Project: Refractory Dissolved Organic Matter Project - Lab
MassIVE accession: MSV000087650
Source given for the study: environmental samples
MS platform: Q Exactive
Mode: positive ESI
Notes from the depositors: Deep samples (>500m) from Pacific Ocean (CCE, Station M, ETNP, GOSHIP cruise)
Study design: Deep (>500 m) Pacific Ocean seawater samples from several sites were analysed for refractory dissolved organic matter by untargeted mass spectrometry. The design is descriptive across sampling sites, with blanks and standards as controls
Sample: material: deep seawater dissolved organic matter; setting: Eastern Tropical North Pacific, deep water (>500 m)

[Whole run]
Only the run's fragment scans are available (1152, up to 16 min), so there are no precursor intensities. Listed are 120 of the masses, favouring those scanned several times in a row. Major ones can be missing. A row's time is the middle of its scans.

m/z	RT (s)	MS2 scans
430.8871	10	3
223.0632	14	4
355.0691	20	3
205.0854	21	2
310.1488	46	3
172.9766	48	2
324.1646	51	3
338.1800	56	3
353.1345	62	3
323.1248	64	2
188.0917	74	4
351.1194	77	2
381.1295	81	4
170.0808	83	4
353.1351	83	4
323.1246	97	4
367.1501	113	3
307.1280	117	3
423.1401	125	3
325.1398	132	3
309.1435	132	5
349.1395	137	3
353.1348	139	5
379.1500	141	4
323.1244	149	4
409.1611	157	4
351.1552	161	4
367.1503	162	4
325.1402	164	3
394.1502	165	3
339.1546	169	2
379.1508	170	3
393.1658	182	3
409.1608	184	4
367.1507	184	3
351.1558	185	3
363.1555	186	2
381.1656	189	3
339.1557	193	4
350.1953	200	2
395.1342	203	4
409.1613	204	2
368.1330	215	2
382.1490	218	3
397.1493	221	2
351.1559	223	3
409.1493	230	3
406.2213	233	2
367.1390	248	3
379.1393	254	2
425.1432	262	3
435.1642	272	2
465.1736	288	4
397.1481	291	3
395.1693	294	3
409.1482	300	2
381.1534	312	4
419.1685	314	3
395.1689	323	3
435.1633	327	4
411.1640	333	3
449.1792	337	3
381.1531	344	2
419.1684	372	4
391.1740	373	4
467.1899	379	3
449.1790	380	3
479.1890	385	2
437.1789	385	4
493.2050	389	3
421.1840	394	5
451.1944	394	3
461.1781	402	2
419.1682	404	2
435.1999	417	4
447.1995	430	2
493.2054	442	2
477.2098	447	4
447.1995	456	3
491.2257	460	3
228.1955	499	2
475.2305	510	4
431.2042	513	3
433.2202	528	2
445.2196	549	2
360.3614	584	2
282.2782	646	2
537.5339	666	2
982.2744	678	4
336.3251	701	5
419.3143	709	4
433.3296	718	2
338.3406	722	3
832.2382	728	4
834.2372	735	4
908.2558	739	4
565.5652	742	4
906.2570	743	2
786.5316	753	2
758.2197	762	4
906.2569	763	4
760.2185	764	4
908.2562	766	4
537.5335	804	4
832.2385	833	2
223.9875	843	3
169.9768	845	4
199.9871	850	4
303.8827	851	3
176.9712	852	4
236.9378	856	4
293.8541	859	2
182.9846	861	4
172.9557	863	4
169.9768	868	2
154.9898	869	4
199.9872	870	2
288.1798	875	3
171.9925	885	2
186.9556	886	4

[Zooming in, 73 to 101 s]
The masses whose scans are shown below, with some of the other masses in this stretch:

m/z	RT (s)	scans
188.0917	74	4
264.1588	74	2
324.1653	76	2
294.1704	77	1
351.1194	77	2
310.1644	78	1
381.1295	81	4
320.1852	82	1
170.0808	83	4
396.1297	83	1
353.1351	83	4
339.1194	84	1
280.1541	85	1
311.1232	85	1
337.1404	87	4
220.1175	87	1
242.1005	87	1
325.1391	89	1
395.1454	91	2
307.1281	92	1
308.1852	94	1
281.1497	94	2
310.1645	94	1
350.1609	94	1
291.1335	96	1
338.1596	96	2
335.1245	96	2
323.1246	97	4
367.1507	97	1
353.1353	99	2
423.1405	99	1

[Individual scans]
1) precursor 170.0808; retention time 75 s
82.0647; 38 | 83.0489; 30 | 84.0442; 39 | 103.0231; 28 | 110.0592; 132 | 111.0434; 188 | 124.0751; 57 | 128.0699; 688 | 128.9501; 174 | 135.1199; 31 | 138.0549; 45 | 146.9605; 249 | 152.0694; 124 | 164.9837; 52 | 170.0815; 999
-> Ion formula C8H12NO3+; adduct and structure open.
Annotated peaks: 82.0647: C5H8N+ loss of C3H4O3; 83.0489: C5H7O+ loss of C3H5NO2; 84.0442: C4H6NO+ loss of C4H6O2; 110.0592: C6H8NO+ loss of C2H4O2; 111.0434: C6H7O2+ loss of C2H5NO; 124.0751: C7H10NO+ loss of CH2O2; 128.0699: C6H10NO2+ loss of C2H2O; 138.0549: C7H8NO2+ loss of CH4O; 152.0694: C8H10NO2+ loss of H2O; 170.0815: precursor

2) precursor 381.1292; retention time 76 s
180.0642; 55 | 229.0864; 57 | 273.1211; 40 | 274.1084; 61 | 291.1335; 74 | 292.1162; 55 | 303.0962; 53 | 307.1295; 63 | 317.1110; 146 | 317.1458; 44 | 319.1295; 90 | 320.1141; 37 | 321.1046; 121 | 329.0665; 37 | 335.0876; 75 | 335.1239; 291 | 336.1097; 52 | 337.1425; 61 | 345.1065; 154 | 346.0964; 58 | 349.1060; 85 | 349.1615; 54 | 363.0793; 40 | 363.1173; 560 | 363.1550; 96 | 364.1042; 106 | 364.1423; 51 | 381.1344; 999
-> Reads as metal adduct ion.

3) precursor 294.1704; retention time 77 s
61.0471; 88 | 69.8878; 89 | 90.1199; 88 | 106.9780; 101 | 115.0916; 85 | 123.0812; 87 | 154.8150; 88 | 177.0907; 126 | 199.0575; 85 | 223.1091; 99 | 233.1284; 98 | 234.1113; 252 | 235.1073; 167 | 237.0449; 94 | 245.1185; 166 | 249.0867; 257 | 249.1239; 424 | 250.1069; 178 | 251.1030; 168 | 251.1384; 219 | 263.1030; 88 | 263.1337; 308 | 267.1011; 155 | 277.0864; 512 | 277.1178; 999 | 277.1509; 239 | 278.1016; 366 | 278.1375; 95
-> Reads as metal adduct ion.

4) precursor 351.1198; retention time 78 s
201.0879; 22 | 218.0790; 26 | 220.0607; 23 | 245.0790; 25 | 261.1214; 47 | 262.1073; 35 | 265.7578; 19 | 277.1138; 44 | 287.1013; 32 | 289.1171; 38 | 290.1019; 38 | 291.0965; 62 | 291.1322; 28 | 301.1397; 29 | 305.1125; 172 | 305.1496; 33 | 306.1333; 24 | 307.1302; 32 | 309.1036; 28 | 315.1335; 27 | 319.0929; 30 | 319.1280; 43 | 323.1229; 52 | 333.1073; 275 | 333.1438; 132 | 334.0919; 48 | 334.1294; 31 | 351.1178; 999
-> Mass differences fit NH3 to 334.0919, CH4O to 319.0929, CO2 to 307.1302.

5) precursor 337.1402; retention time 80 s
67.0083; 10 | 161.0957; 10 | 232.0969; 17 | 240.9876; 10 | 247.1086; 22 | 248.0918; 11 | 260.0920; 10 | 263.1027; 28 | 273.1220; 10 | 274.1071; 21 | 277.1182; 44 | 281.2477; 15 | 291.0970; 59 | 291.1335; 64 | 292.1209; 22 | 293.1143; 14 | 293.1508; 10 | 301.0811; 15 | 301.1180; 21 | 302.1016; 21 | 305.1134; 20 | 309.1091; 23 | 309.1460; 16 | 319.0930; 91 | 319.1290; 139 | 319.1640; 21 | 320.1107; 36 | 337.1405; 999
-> Mass differences fit H2O to 319.1290, CH2O2 to 291.1335, C2H6O to 291.0970, C2H4O2 to 277.1182.

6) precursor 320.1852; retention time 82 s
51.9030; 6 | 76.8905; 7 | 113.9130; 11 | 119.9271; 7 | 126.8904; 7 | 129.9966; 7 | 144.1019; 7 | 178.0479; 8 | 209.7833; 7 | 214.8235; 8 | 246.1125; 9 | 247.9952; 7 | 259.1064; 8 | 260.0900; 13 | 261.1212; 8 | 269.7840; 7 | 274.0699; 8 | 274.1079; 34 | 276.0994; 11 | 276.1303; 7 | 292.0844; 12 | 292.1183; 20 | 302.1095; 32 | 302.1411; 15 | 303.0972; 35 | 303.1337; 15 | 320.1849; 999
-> Ion formula probably C18H26NO4+. This ion alone may not settle the call.

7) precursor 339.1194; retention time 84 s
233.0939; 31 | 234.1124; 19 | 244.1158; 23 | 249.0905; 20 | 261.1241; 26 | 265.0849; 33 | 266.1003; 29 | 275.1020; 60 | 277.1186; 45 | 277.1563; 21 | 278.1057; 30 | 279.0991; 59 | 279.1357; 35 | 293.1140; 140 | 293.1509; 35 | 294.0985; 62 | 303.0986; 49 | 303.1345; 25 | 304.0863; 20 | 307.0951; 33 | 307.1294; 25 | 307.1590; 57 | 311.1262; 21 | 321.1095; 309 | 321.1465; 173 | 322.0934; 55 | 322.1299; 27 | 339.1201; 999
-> Mass differences fit 2 H2O to 303.0986, CH3NO to 294.0985, CH2O2 to 293.1140, CH2O2 + H2O to 275.1020.

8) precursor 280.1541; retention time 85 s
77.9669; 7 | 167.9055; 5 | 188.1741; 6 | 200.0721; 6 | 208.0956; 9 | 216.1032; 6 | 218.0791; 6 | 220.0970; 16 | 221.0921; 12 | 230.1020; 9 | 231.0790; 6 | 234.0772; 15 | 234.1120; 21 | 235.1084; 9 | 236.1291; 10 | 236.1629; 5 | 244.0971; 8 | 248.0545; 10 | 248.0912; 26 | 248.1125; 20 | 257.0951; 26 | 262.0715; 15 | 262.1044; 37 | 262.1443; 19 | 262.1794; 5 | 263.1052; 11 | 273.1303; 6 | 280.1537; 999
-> Ion formula probably C15H22NO4+.

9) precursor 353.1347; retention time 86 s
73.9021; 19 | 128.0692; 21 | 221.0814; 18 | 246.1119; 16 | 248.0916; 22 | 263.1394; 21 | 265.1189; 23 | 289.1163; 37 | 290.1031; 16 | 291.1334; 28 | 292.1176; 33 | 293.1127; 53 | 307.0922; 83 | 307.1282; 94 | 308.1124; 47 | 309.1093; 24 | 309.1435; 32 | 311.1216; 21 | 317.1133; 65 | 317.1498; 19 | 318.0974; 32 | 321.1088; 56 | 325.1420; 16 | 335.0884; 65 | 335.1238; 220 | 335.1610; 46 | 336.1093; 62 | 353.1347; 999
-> Mass differences fit H2O to 335.1238, 2 H2O to 317.1133, CH2O2 to 307.1282, C2H6O to 307.0922.

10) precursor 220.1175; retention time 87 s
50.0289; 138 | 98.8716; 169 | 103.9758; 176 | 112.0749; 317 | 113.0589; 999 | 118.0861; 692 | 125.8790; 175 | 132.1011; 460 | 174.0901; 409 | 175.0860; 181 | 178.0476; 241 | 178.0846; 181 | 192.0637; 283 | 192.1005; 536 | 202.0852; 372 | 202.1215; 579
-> Ion formula C9H18NO5+; adduct and structure open. A better scan would help confirm this.

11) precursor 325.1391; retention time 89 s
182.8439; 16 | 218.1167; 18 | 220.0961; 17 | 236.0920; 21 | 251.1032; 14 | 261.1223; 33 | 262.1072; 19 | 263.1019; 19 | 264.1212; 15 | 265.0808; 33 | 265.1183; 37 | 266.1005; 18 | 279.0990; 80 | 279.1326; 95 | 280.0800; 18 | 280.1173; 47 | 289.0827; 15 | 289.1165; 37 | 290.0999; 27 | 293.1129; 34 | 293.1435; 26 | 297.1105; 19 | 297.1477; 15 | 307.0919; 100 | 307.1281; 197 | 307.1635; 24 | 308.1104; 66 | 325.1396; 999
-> Ion C15H21N2O6+, likely [M+H]+ of C15H20N2O6; structure open.
Annotated peaks: 218.1167: C13H16NO2+; 220.0961: C12H14NO3+; 261.1223: C14H17N2O3+ loss of CH2O2 + H2O; 262.1072: C14H16NO4+ loss of CH5NO2; 263.1019: C13H15N2O4+ loss of C2H6O2; 264.1212: C14H18NO4+ loss of CH3NO2; 265.0808: C12H13N2O5+ loss of C3H8O; 266.1005: C13H16NO5+ loss of C2H5NO; 279.1326: C14H19N2O4+ loss of CH2O2; 280.0800: C13H14NO6+ loss of C2H7N; 280.1173: C14H18NO5+ loss of CH3NO; 289.1165: C15H17N2O4+ loss of 2 H2O; 290.0999: C15H16NO5+ loss of H2O + NH3; 293.1129: C14H17N2O5+ loss of CH4O; 307.1281: C15H19N2O5+ loss of H2O; 308.1104: C15H18NO6+ loss of NH3; 325.1396: precursor

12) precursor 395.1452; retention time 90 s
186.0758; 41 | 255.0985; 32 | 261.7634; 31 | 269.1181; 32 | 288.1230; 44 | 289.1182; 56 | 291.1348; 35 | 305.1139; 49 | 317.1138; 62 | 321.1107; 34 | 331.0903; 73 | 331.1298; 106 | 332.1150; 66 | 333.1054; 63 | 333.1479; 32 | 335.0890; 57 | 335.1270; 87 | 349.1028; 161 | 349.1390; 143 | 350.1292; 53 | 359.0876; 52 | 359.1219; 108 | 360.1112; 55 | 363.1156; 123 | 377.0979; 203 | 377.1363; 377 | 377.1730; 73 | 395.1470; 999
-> Reads as metal adduct ion.

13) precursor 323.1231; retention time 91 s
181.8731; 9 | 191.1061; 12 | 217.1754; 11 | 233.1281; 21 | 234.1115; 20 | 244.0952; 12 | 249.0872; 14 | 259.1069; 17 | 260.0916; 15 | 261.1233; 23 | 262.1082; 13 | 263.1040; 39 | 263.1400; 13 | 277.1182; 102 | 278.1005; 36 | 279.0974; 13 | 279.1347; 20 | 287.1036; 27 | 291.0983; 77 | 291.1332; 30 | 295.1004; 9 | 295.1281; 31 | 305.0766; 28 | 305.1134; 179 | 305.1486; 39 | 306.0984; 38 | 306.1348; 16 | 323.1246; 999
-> Mass differences fit CO to 295.1281, CH3NO to 278.1005, CH2O2 to 277.1182.

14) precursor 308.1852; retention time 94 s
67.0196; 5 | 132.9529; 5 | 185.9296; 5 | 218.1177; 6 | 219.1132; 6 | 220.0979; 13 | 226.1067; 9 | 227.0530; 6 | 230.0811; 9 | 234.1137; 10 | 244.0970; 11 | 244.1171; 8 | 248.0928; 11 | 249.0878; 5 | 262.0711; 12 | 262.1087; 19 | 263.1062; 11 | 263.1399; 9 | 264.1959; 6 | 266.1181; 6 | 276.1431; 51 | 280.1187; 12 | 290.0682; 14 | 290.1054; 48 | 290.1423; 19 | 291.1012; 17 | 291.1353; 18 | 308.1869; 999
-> Likely calcium adduct ion: CaC12H29N4ONa+.

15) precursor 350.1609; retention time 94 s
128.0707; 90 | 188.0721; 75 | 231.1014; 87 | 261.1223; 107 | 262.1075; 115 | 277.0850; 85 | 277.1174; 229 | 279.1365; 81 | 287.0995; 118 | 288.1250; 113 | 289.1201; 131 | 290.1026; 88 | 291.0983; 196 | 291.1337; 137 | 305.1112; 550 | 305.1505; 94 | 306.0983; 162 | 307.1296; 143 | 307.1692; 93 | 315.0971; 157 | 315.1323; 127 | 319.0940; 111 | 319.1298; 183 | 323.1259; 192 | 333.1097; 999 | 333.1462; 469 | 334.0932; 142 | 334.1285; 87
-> Reads as metal adduct ion.

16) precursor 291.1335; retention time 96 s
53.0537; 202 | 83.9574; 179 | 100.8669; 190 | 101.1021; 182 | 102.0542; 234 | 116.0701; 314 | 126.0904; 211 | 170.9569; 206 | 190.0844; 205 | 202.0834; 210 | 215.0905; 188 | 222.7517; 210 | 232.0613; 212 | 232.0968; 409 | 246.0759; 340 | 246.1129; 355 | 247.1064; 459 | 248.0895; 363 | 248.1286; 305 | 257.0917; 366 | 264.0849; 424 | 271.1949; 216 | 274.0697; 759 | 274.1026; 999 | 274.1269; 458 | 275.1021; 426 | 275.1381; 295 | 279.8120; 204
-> Ion formula probably C15H19N2O4+. Some main peaks are unassigned, so the spectrum may be mixed.

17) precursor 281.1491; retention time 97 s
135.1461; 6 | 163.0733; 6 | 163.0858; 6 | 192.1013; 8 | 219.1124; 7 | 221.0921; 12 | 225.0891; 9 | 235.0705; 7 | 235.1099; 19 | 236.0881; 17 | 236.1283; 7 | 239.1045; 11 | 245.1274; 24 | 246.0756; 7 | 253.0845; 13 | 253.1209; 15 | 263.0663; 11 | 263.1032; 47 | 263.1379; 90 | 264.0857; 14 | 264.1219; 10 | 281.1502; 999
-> Mass differences fit NH3 to 264.1219, H2O to 263.1379, 2 H2O to 245.1274.

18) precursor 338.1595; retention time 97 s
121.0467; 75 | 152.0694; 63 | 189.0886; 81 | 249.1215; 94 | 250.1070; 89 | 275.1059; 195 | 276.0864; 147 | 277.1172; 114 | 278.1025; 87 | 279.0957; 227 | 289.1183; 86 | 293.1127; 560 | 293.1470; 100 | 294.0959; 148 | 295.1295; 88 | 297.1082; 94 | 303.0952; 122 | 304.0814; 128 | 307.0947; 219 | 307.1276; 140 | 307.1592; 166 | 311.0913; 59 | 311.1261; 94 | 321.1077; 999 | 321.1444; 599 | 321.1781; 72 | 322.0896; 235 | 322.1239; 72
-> Reads as metal adduct ion.

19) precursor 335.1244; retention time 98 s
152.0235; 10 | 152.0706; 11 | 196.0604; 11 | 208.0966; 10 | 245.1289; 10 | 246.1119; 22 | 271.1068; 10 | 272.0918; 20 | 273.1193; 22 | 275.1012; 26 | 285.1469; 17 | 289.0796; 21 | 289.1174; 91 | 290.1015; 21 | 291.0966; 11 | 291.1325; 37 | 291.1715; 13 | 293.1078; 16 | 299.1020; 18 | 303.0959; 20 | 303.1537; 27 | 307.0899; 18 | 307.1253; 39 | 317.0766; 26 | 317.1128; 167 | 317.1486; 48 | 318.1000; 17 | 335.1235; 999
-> Mass differences fit H2O to 317.1128, 2 H2O to 299.1020, CH3NO to 290.1015, CH2O2 to 289.1174. Small ions: 152.0706 C8H10NO2+. Formula candidates: C16H19N2O6+ 0.37.

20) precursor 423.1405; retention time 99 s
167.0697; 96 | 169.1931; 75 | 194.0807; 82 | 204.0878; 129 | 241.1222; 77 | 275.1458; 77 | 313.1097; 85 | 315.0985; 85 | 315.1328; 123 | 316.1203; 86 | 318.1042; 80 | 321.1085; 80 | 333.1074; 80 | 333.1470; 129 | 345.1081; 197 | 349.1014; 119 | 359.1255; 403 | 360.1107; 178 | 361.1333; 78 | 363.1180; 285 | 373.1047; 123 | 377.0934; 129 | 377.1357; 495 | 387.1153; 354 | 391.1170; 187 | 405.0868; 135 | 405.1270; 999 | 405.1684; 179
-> Mass differences fit C2H4O2 to 363.1180.

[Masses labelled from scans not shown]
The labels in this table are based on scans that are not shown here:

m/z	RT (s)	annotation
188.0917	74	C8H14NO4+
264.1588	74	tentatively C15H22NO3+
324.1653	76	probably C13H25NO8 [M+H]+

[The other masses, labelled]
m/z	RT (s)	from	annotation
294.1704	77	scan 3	probably a metal adduct ion
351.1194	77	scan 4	unknown
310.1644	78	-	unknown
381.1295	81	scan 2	probably a metal adduct ion
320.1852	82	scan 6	tentatively C18H26NO4+
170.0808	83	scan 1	C8H12NO3+
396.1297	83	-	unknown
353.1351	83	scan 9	unknown
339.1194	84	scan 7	unknown
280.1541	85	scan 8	tentatively C15H22NO4+
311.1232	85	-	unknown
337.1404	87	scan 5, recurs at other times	unknown (perhaps background, or a peak's tail)
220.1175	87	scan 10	probably C9H18NO5+
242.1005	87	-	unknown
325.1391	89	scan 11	probably C15H20N2O6 [M+H]+
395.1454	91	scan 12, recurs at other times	probably a metal adduct ion (perhaps background, or a peak's tail)
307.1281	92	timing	probably [M+H-H2O]+ of the molecule that gives 325.1391 (C15H20N2O6)
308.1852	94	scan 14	probably a calcium adduct ion
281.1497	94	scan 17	unknown
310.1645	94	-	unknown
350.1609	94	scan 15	probably a metal adduct ion
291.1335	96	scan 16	tentatively C15H19N2O4+ (the spectrum may be mixed)
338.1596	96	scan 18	probably a metal adduct ion
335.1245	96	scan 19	unknown
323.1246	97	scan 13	unknown
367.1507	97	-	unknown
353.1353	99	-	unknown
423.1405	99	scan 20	unknown

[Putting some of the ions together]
- At 89 s, 2 masses probably come from one molecule, C15H20N2O6: 325.1391 [M+H]+ and 307.1281 [M+H-H2O]+.